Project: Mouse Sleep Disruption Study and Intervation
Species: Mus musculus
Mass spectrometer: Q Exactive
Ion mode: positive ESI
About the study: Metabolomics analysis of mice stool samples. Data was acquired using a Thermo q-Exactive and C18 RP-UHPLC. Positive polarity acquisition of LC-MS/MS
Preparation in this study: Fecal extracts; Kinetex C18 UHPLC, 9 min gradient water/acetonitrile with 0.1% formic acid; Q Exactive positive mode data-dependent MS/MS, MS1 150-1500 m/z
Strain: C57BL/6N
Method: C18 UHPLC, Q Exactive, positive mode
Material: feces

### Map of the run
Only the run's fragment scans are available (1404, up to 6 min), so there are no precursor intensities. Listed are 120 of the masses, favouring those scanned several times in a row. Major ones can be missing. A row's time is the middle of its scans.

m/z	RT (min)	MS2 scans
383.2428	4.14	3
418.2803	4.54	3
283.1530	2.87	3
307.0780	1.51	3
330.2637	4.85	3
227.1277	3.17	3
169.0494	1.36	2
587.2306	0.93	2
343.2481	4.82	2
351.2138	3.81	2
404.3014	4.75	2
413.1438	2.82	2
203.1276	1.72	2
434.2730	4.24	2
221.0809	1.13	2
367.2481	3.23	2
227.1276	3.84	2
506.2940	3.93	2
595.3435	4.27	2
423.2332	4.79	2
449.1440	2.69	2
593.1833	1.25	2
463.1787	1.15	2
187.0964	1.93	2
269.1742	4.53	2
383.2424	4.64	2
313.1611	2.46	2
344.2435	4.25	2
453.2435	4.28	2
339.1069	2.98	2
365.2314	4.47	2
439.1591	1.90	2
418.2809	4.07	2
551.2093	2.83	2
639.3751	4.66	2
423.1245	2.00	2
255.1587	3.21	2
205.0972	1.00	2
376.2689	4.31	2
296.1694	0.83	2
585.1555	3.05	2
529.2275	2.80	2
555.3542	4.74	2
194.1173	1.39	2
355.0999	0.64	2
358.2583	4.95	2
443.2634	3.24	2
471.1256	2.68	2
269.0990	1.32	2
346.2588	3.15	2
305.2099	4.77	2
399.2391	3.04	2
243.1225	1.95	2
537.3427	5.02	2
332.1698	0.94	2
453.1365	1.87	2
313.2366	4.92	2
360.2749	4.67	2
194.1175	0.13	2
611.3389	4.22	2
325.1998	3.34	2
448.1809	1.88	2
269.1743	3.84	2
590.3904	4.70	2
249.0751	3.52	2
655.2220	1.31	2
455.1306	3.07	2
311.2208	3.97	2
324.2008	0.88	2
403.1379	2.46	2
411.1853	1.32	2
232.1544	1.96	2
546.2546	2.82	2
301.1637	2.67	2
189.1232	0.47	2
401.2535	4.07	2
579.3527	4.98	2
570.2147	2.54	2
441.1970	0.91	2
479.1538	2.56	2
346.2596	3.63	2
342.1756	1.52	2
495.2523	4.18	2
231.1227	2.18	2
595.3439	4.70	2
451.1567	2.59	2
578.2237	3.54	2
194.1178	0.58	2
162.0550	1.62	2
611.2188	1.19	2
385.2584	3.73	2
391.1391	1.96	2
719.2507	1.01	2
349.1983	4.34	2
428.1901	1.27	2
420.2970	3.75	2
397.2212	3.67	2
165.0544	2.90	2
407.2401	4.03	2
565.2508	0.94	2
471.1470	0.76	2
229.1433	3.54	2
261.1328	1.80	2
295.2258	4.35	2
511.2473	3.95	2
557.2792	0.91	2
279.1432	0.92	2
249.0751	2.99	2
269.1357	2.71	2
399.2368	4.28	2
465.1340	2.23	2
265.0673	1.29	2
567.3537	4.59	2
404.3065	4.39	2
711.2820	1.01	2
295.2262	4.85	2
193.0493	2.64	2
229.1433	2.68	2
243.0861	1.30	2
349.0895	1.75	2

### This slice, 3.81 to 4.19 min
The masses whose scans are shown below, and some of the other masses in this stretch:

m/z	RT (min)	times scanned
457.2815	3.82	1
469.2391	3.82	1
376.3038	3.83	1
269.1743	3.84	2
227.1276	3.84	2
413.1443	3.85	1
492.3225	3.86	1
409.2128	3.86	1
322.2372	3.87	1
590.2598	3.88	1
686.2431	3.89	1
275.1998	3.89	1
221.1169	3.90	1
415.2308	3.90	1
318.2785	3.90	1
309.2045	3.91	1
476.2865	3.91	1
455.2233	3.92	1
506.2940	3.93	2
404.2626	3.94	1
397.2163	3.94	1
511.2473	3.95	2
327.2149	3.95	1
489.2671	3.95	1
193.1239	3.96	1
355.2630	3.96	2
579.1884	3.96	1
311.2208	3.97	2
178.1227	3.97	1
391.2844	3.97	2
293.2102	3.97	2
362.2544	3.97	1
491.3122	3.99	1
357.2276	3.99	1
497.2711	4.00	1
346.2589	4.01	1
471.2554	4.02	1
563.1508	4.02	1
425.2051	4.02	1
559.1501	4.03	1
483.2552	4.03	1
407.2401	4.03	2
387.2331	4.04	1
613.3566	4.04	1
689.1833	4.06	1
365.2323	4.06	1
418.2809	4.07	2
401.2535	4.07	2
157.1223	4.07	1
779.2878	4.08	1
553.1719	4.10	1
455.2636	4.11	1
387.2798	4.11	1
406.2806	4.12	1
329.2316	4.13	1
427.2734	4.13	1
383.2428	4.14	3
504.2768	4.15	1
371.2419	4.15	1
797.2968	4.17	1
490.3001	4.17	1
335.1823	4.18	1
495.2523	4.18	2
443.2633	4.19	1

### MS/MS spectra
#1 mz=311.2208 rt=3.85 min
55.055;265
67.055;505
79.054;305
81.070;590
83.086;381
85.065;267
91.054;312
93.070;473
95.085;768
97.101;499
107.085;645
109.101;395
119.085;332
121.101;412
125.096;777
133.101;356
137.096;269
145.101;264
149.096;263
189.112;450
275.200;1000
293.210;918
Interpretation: The ion is C18H31O4+. (p = 1.00). Likely class: Fatty Acyls.
Peak assignments:
- 55.055 = C4H7+
- 67.055 = C5H7+
- 79.054 = C6H7+
- 81.070 = C6H9+
- 83.086 = C6H11+
- 85.065 = C5H9O+
- 91.054 = C7H7+
- 93.070 = C7H9+
- 95.085 = C7H11+
- 97.101 = C7H13+
- 107.085 = C8H11+
- 109.101 = C8H13+
- 119.085 = C9H11+
- 121.101 = C9H13+
- 125.096 = C8H13O+
- 133.101 = C10H13+
- 137.096 = C9H13O+
- 145.101 = C11H13+
- 149.096 = C10H13O+
- 189.112 = C9H17O4+
- 275.200 = C18H27O2+
- 293.210 = C18H29O3+

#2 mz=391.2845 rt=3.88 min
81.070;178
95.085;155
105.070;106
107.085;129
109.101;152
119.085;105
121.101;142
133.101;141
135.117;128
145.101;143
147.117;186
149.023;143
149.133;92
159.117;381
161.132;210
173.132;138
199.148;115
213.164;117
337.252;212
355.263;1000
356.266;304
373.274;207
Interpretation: Likely formula C24H38O4 ([M+H]+, ion C24H39O4+). (p = 0.81). Likely class: Steroids and steroid derivatives.
Structure candidates for C24H38O4 [M+H]+, most likely first:
- 3beta,6beta-Dihydroxychol-4-en-24-oic Acid, CC(CCC(=O)O)C1CCC2C3CC(O)C4=CC(O)CCC4(C)C3CCC12C: 0.06
- 3beta,7beta-Dihydroxychol-5-en-24-oic Acid, CC(CCC(=O)O)C1CCC2C3C(O)C=C4CC(O)CCC4(C)C3CCC12C: 0.06
- other: 0.88
Peak assignments:
- 81.070 = C6H9+
- 95.085 = C7H11+
- 105.070 = C8H9+
- 107.085 = C8H11+
- 109.101 = C8H13+
- 119.085 = C9H11+
- 121.101 = C9H13+
- 133.101 = C10H13+
- 135.117 = C10H15+
- 145.101 = C11H13+
- 147.117 = C11H15+
- 149.023 = C8H5O3+
- 149.133 = C11H17+
- 159.117 = C12H15+
- 161.132 = C12H17+
- 173.132 = C13H17+
- 199.148 = C15H19+
- 213.164 = C16H21+
- 337.252 = C24H33O+
- 355.263 = C24H35O2+
- 373.274 = C24H37O3+

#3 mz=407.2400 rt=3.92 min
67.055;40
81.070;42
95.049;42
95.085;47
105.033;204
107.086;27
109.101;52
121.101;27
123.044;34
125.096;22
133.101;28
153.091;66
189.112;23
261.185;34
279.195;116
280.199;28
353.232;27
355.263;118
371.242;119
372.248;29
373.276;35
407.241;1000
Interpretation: Tentative composition C21H36NaO6+. (p = 0.57).
Peak assignments:
- 67.055 = C5H7+
- 81.070 = C6H9+
- 95.049 = C6H7O+
- 95.085 = C7H11+
- 105.033 = C7H5O+
- 107.086 = C8H11+
- 109.101 = C8H13+
- 121.101 = C9H13+
- 123.044 = C7H7O2+
- 125.096 = C8H13O+
- 133.101 = C10H13+
- 153.091 = C9H13O2+
- 189.112 = C9H17O4+
- 261.185 = C17H25O2+
- 279.195 = C17H27O3+
- 353.232 = C20H33O5+
- 407.241 = C21H36NaO6+ (precursor)

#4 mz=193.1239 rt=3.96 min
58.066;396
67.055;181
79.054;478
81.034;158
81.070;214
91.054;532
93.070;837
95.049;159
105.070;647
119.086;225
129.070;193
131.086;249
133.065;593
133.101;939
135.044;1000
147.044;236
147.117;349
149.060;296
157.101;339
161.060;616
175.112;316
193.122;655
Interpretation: Small ions: 147.117 C11H15+, 133.101 C10H13+, 131.086 C10H11+, 119.086 C9H11+, 105.070 C8H9+, 93.070 C7H9+, 91.054 C7H7+, 81.070 C6H9+, 81.034 C5H5O+, 79.054 C6H7+, 67.055 C5H7+, 58.066 C3H8N+. Often a marker: 91.054 (benzyl or tropylium); isomers are possible.

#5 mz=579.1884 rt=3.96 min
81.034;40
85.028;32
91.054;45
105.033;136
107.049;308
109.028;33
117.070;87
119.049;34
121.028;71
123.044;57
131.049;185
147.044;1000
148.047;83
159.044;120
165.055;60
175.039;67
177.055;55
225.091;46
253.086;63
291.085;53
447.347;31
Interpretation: Small ions: 117.070 C9H9+. Ranked ion formulas (unconfirmed): C24H35O16+ 0.17; C31H31O11+ 0.10. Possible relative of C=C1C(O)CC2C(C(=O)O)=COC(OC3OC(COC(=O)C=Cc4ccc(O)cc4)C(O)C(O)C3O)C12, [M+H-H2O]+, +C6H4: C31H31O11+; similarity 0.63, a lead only.

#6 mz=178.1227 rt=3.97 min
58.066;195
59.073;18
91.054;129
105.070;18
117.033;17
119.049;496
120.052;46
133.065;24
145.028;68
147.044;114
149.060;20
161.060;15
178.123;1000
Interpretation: The ion is C11H16NO+. (p = 1.00).
Structure candidates for C11H16NO [M]+, most likely first:
- (2-formylphenyl)methyl-trimethylazanium, C[N+](C)(C)Cc1ccccc1C=O: 0.16
- trimethyl(phenacyl)azanium, C[N+](C)(C)CC(=O)c1ccccc1: 0.09
- (3-formylphenyl)methyl-trimethylazanium, C[N+](C)(C)Cc1cccc(C=O)c1: 0.06
- other: 0.69
Peak assignments:
- 58.066 = C3H8N+
- 91.054 = C7H7+
- 119.049 = C8H7O+
- 133.065 = C9H9O+
- 178.123 = C11H16NO+ (precursor)

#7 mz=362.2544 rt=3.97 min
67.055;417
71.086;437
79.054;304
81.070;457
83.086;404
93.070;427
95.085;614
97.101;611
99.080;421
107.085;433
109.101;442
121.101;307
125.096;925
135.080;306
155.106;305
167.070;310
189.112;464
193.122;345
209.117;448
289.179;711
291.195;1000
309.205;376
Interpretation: Likely formula C18H32O6 ([M+NH4]+, ion C18H36NO6+). (p = 0.96).
Peak assignments:
- 67.055 = C5H7+
- 71.086 = C5H11+
- 79.054 = C6H7+
- 81.070 = C6H9+
- 83.086 = C6H11+
- 93.070 = C7H9+
- 95.085 = C7H11+
- 97.101 = C7H13+
- 99.080 = C6H11O+
- 107.085 = C8H11+
- 109.101 = C8H13+
- 121.101 = C9H13+
- 125.096 = C8H13O+
- 135.080 = C9H11O+
- 155.106 = C9H15O2+
- 167.070 = C9H11O3+
- 189.112 = C9H17O4+
- 193.122 = C12H17O2+
- 291.195 = C18H27O3+
- 309.205 = C18H29O4+

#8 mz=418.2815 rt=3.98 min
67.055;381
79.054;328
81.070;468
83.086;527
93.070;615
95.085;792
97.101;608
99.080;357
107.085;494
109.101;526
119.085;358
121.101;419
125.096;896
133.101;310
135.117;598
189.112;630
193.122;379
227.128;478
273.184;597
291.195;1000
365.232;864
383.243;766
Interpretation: Likely formula C21H36O7 ([M+NH4]+, ion C21H40NO7+). (p = 0.98).
Peak assignments:
- 67.055 = C5H7+
- 79.054 = C6H7+
- 81.070 = C6H9+
- 83.086 = C6H11+
- 93.070 = C7H9+
- 95.085 = C7H11+
- 97.101 = C7H13+
- 99.080 = C6H11O+
- 107.085 = C8H11+
- 109.101 = C8H13+
- 119.085 = C9H11+
- 121.101 = C9H13+
- 125.096 = C8H13O+
- 133.101 = C10H13+
- 135.117 = C10H15+
- 189.112 = C9H17O4+
- 193.122 = C12H17O2+
- 227.128 = C12H19O4+
- 273.184 = C18H25O2+
- 291.195 = C18H27O3+
- 365.232 = C21H33O5+
- 383.243 = C21H35O6+

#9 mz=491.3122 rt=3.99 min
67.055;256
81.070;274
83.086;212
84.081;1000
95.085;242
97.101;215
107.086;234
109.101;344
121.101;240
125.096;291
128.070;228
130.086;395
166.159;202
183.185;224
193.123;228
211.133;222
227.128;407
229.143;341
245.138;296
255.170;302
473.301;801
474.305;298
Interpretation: Tentative composition C27H43N2O6+. (p = 0.68).
Peak assignments:
- 67.055 = C5H7+
- 81.070 = C6H9+
- 83.086 = C6H11+
- 84.081 = C5H10N+
- 95.085 = C7H11+
- 97.101 = C7H13+
- 107.086 = C8H11+
- 109.101 = C8H13+
- 121.101 = C9H13+
- 125.096 = C8H13O+
- 128.070 = C6H10NO2+
- 130.086 = C6H12NO2+
- 166.159 = C11H20N+
- 183.185 = C11H23N2+
- 193.123 = C12H17O2+
- 211.133 = C12H19O3+
- 227.128 = C12H19O4+
- 229.143 = C12H21O4+
- 245.138 = C12H21O5+
- 255.170 = C13H23N2O3+
- 473.301 = C27H41N2O5+

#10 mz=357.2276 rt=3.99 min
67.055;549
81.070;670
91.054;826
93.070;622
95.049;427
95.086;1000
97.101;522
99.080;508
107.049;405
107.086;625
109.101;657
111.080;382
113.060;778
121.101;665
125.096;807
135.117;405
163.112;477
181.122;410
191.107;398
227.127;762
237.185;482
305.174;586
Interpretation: Tentative composition C19H33O6+. This ion alone may not settle the call. (p = 0.87).
Peak assignments:
- 67.055 = C5H7+
- 81.070 = C6H9+
- 91.054 = C7H7+
- 93.070 = C7H9+
- 95.049 = C6H7O+
- 95.086 = C7H11+
- 97.101 = C7H13+
- 99.080 = C6H11O+
- 107.049 = C7H7O+
- 107.086 = C8H11+
- 109.101 = C8H13+
- 111.080 = C7H11O+
- 113.060 = C6H9O2+
- 121.101 = C9H13+
- 125.096 = C8H13O+
- 135.117 = C10H15+
- 163.112 = C11H15O+
- 181.122 = C11H17O2+
- 191.107 = C12H15O2+
- 227.127 = C12H19O4+
- 237.185 = C15H25O2+
- 305.174 = C18H25O4+

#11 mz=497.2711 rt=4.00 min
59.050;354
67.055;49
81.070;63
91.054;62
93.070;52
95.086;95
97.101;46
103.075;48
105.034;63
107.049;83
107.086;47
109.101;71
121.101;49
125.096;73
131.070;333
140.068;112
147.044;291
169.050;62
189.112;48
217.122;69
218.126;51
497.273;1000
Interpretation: Small ions: 131.070 C6H11O3+, 125.096 C8H13O+, 121.101 C9H13+, 109.101 C8H13+, 107.086 C8H11+, 103.075 C5H11O2+, 97.101 C7H13+, 95.086 C7H11+, 93.070 C7H9+, 91.054 C7H7+, 81.070 C6H9+, 67.055 C5H7+, 59.050 C3H7O+. Often a marker: 91.054 (benzyl or tropylium); isomers are possible.

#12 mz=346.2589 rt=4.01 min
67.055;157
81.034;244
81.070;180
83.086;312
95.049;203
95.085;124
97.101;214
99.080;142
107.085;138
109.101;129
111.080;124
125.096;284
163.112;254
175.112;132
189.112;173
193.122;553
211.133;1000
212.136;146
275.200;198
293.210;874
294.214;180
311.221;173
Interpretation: Likely formula C18H32O5 ([M+NH4]+, ion C18H36NO5+). (p = 0.97).
Peak assignments:
- 67.055 = C5H7+
- 81.034 = C5H5O+
- 81.070 = C6H9+
- 83.086 = C6H11+
- 95.049 = C6H7O+
- 95.085 = C7H11+
- 97.101 = C7H13+
- 99.080 = C6H11O+
- 107.085 = C8H11+
- 109.101 = C8H13+
- 111.080 = C7H11O+
- 125.096 = C8H13O+
- 163.112 = C11H15O+
- 175.112 = C12H15O+
- 189.112 = C9H17O4+
- 275.200 = C18H27O2+
- 293.210 = C18H29O3+
- 311.221 = C18H31O4+

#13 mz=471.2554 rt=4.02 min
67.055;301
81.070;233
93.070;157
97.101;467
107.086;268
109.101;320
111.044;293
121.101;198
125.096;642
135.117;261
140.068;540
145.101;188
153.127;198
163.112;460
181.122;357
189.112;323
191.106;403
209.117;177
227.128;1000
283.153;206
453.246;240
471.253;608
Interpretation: Precursor loses H2O to 453.246. Small ions: 145.101 C11H13+, 135.117 C10H15+, 121.101 C9H13+, 109.101 C8H13+, 107.086 C8H11+, 97.101 C7H13+, 93.070 C7H9+, 81.070 C6H9+, 67.055 C5H7+.

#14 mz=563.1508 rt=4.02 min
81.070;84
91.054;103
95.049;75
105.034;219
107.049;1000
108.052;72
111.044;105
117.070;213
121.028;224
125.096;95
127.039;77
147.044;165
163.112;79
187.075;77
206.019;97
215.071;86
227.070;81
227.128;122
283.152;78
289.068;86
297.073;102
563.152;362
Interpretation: Small ions: 163.112 C11H15O+, 125.096 C8H13O+, 117.070 C9H9+, 91.054 C7H7+, 81.070 C6H9+. Ranked ion formulas (unconfirmed): C28H28NaO11+ 0.17; C25H27N2O13+ 0.14.

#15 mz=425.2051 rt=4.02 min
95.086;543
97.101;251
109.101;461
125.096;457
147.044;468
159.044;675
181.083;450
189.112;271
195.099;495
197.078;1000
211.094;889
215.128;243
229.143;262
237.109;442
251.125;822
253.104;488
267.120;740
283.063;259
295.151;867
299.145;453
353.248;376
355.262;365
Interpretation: Small ions: 109.101 C8H13+, 97.101 C7H13+, 95.086 C7H11+.

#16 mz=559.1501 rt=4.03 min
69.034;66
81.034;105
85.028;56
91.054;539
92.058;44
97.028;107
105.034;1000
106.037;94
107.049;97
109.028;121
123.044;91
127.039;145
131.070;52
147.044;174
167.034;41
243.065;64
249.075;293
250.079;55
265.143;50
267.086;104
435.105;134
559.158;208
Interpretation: Small ions: 131.070 C6H11O3+, 123.044 C7H7O2+, 91.054 C7H7+, 85.028 C4H5O2+, 81.034 C5H5O+, 69.034 C4H5O+. Often a marker: 91.054 (benzyl or tropylium); isomers are possible.

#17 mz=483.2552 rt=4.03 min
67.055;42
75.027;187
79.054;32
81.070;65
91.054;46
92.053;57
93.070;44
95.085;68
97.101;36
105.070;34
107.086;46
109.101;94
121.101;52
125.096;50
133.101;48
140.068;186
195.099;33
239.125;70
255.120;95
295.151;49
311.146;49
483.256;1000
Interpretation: Small ions: 133.101 C10H13+, 121.101 C9H13+, 109.101 C8H13+, 107.086 C8H11+, 105.070 C8H9+, 97.101 C7H13+, 95.085 C7H11+, 93.070 C7H9+, 91.054 C7H7+, 81.070 C6H9+, 79.054 C6H7+, 67.055 C5H7+. Often a marker: 91.054 (benzyl or tropylium); isomers are possible.

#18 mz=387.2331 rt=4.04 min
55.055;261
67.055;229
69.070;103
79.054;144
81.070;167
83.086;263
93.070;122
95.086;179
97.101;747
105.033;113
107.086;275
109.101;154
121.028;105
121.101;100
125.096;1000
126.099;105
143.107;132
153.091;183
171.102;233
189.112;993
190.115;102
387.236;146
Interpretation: Small ions: 121.101 C9H13+, 109.101 C8H13+, 107.086 C8H11+, 97.101 C7H13+, 95.086 C7H11+, 93.070 C7H9+, 83.086 C6H11+, 81.070 C6H9+, 79.054 C6H7+, 69.070 C5H9+, 67.055 C5H7+, 55.055 C4H7+. Ranked ion formulas (unconfirmed): C15H35N2O9+ 0.17.

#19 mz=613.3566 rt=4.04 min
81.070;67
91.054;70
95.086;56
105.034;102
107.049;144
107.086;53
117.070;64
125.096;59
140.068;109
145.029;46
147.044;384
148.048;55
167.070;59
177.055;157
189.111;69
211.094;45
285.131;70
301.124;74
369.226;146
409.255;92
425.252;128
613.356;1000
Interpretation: Small ions: 125.096 C8H13O+, 117.070 C9H9+, 107.086 C8H11+, 95.086 C7H11+, 91.054 C7H7+, 81.070 C6H9+. Often a marker: 91.054 (benzyl or tropylium); isomers are possible.

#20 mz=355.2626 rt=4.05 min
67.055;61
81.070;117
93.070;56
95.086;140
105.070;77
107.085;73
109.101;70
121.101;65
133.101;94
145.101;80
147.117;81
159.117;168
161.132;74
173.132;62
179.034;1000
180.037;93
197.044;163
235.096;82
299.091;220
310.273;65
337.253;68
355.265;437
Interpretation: The ion is C24H35O2+. May be an in-source fragment. Much of the strong signal is not assigned to this ion.

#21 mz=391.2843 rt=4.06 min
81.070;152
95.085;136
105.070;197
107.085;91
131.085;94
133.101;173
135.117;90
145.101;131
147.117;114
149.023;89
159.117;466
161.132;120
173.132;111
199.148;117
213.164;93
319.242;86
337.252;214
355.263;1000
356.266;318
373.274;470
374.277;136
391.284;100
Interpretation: Likely cholic acid, CC(CCC(=O)O)C1CCC2C3C(O)CC4CC(O)CCC4(C)C3CC(O)C12C or a close isomer (C24H40O5, [M+H-H2O]+). (p = 0.74). Likely class: Steroids and steroid derivatives.
Structure candidates, most likely first:
- cholic acid, CC(CCC(=O)O)C1CCC2C3C(O)CC4CC(O)CCC4(C)C3CC(O)C12C as [M+H-H2O]+: 0.35
- CC(CCC(=O)O)C1CCC2C3CCC4CC(O)CCC4(C)C34OC4CC12C as [M+H]+: 0.04
- 3beta-Hydroxy-11-oxo-5beta-cholan-24-oic Acid, CC(CCC(=O)O)C1CCC2C3CCC4CC(O)CCC4(C)C3C(=O)CC12C as [M+H]+: 0.04
- CC(CCC(=O)O)C1CCC2C3C(O)CC4CC(O)CCC4(C)C3C(O)CC12C as [M+H-H2O]+: 0.04
- 3alpha,12alpha,15alpha-Trihydroxy-5beta-cholan-24-oic Acid, CC(CCC(=O)O)C1CC(O)C2C3CCC4CC(O)CCC4(C)C3CC(O)C12C as [M+H-H2O]+: 0.04
- other: 0.49
Peak assignments:
- 81.070 = C6H9+
- 95.085 = C7H11+
- 105.070 = C8H9+
- 107.085 = C8H11+
- 131.085 = C10H11+
- 133.101 = C10H13+
- 135.117 = C10H15+
- 145.101 = C11H13+
- 147.117 = C11H15+
- 149.023 = C8H5O3+
- 159.117 = C12H15+
- 161.132 = C12H17+
- 173.132 = C13H17+
- 199.148 = C15H19+
- 213.164 = C16H21+
- 319.242 = C24H31+
- 337.252 = C24H33O+
- 355.263 = C24H35O2+
- 373.274 = C24H37O3+
- 391.284 = C24H39O4+ (precursor)

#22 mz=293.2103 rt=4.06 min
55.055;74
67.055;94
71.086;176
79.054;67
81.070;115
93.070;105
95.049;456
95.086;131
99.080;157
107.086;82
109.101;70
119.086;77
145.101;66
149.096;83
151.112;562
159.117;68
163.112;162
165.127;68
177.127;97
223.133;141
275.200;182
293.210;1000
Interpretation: The ion is C18H29O3+. (p = 1.00).
Peak assignments:
- 55.055 = C4H7+
- 67.055 = C5H7+
- 71.086 = C5H11+
- 79.054 = C6H7+
- 81.070 = C6H9+
- 93.070 = C7H9+
- 95.049 = C6H7O+
- 95.086 = C7H11+
- 99.080 = C6H11O+
- 107.086 = C8H11+
- 109.101 = C8H13+
- 119.086 = C9H11+
- 145.101 = C11H13+
- 149.096 = C10H13O+
- 151.112 = C10H15O+
- 159.117 = C12H15+
- 163.112 = C11H15O+
- 165.127 = C11H17O+
- 177.127 = C12H17O+
- 223.133 = C13H19O3+
- 275.200 = C18H27O2+
- 293.210 = C18H29O3+ (precursor)

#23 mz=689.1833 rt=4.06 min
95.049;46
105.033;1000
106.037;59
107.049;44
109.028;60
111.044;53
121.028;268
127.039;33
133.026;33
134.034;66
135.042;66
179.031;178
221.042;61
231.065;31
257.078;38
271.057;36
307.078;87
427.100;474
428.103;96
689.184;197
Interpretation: Small ions: 109.028 C6H5O2+. Ranked ion formulas (unconfirmed): C34H34NaO14+ 0.08.

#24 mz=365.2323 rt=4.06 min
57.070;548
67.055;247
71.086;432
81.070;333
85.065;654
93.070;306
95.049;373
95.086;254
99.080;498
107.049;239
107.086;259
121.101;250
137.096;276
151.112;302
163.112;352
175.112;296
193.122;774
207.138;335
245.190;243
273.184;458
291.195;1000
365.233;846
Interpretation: Elutes with scan 8, and together they fit one molecule, C21H36O7, as [M+NH4]+ there and [M+H-2H2O]+ here. The ion is then C21H33O5+.
Peak assignments:
- 57.070 = C4H9+
- 67.055 = C5H7+
- 71.086 = C5H11+
- 81.070 = C6H9+
- 85.065 = C5H9O+
- 93.070 = C7H9+
- 95.049 = C6H7O+
- 95.086 = C7H11+
- 99.080 = C6H11O+
- 107.049 = C7H7O+
- 107.086 = C8H11+
- 121.101 = C9H13+
- 137.096 = C9H13O+
- 151.112 = C10H15O+
- 163.112 = C11H15O+
- 175.112 = C12H15O+
- 193.122 = C12H17O2+
- 207.138 = C13H19O2+
- 245.190 = C17H25O+
- 273.184 = C18H25O2+
- 291.195 = C18H27O3+
- 365.233 = C21H33O5+ (precursor)

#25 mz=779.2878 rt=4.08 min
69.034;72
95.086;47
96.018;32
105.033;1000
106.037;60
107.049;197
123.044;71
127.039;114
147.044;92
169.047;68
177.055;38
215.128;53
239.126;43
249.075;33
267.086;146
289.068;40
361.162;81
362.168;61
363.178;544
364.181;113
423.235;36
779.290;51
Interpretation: Small ions: 127.039 C6H7O3+, 107.049 C7H7O+, 69.034 C4H5O+.

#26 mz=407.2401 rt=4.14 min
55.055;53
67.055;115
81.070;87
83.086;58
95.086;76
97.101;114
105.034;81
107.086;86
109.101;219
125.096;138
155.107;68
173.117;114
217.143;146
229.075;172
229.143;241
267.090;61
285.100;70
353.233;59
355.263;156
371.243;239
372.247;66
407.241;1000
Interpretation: Small ions: 173.117 C9H17O3+, 109.101 C8H13+, 107.086 C8H11+, 97.101 C7H13+, 95.086 C7H11+, 83.086 C6H11+, 81.070 C6H9+, 67.055 C5H7+, 55.055 C4H7+.

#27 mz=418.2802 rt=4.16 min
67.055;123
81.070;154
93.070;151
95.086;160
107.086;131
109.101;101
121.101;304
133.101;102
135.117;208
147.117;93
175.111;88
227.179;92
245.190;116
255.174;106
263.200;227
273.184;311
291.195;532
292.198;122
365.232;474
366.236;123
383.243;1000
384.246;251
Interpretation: A weak lead: MG 18:3;O3, C21H36O7, [M+NH4]+. (p = 0.56).
Peak assignments:
- 67.055 = C5H7+
- 81.070 = C6H9+
- 93.070 = C7H9+
- 95.086 = C7H11+
- 107.086 = C8H11+
- 109.101 = C8H13+
- 121.101 = C9H13+
- 133.101 = C10H13+
- 135.117 = C10H15+
- 147.117 = C11H15+
- 175.111 = C12H15O+
- 227.179 = C17H23+
- 255.174 = C18H23O+
- 273.184 = C18H25O2+
- 291.195 = C18H27O3+
- 365.232 = C21H33O5+
- 383.243 = C21H35O6+

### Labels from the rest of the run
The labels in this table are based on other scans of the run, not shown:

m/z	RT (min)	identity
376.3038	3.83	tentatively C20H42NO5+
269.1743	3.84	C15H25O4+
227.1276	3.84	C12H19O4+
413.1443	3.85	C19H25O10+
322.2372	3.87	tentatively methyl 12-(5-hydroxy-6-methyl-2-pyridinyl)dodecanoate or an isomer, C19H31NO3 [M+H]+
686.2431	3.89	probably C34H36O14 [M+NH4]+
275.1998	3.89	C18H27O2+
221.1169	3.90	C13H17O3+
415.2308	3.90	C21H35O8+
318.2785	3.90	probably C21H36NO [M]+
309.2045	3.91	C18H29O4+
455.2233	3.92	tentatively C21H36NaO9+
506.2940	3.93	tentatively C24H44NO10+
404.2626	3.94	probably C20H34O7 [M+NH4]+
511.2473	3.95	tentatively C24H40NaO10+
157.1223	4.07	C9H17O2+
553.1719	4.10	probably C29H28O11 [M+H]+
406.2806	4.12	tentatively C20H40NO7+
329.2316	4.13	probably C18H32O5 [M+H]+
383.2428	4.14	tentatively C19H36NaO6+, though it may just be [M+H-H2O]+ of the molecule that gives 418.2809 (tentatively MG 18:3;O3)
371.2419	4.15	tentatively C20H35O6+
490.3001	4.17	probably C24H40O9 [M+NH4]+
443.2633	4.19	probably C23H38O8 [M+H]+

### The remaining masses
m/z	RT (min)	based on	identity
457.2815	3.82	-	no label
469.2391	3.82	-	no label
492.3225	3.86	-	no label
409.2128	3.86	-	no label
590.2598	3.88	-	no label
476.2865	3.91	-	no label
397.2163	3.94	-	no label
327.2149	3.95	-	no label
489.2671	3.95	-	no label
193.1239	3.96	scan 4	no label
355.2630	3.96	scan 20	probably C24H35O2+ (the spectrum may be mixed)
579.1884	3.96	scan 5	no label
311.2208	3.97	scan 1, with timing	probably [M+H-H2O]+ of the molecule that gives 346.2589 (C18H32O5)
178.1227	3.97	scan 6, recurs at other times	C11H16NO+ (perhaps background, or a peak's tail)
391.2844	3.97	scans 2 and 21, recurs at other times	likely cholic acid or an isomer, C24H40O5 [M+H-H2O]+ (perhaps background, or a peak's tail)
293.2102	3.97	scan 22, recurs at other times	C18H29O3+ (perhaps background, or a peak's tail)
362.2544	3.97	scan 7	probably C18H32O6 [M+NH4]+
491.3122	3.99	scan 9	tentatively C27H43N2O6+
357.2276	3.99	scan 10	tentatively C19H33O6+
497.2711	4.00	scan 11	no label
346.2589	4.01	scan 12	probably C18H32O5 [M+NH4]+
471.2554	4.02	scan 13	no label
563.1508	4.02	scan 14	no label
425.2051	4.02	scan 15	no label
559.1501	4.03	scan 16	no label
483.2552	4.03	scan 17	no label
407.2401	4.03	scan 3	tentatively C21H36NaO6+
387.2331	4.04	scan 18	no label
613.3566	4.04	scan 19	no label
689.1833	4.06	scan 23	no label
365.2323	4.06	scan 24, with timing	probably [M+H-2H2O]+ of the molecule that gives 418.2809 (tentatively MG 18:3;O3)
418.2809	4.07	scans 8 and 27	tentatively MG 18:3;O3, C21H36O7 [M+NH4]+
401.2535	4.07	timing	probably [M+H]+ of the molecule that gives 418.2809 (tentatively MG 18:3;O3)
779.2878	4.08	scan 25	no label
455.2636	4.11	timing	probably [M+H-H2O]+ of the molecule that gives 490.3001 (C24H40O9)
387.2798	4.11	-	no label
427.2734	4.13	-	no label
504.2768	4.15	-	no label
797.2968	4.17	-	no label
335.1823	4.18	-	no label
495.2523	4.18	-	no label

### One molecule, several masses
- At 4.01 min, 2 masses probably come from one molecule, C18H32O5: 346.2589 [M+NH4]+ and 311.2208 [M+H-H2O]+.
- At 4.07 min, 3 masses probably come from one molecule, tentatively MG 18:3;O3 (C21H36O7): 418.2809 [M+NH4]+, 401.2535 [M+H]+ and 365.2323 [M+H-2H2O]+.
- At 4.17 min, 2 masses probably come from one molecule, C24H40O9: 490.3001 [M+NH4]+ and 455.2636 [M+H-H2O]+.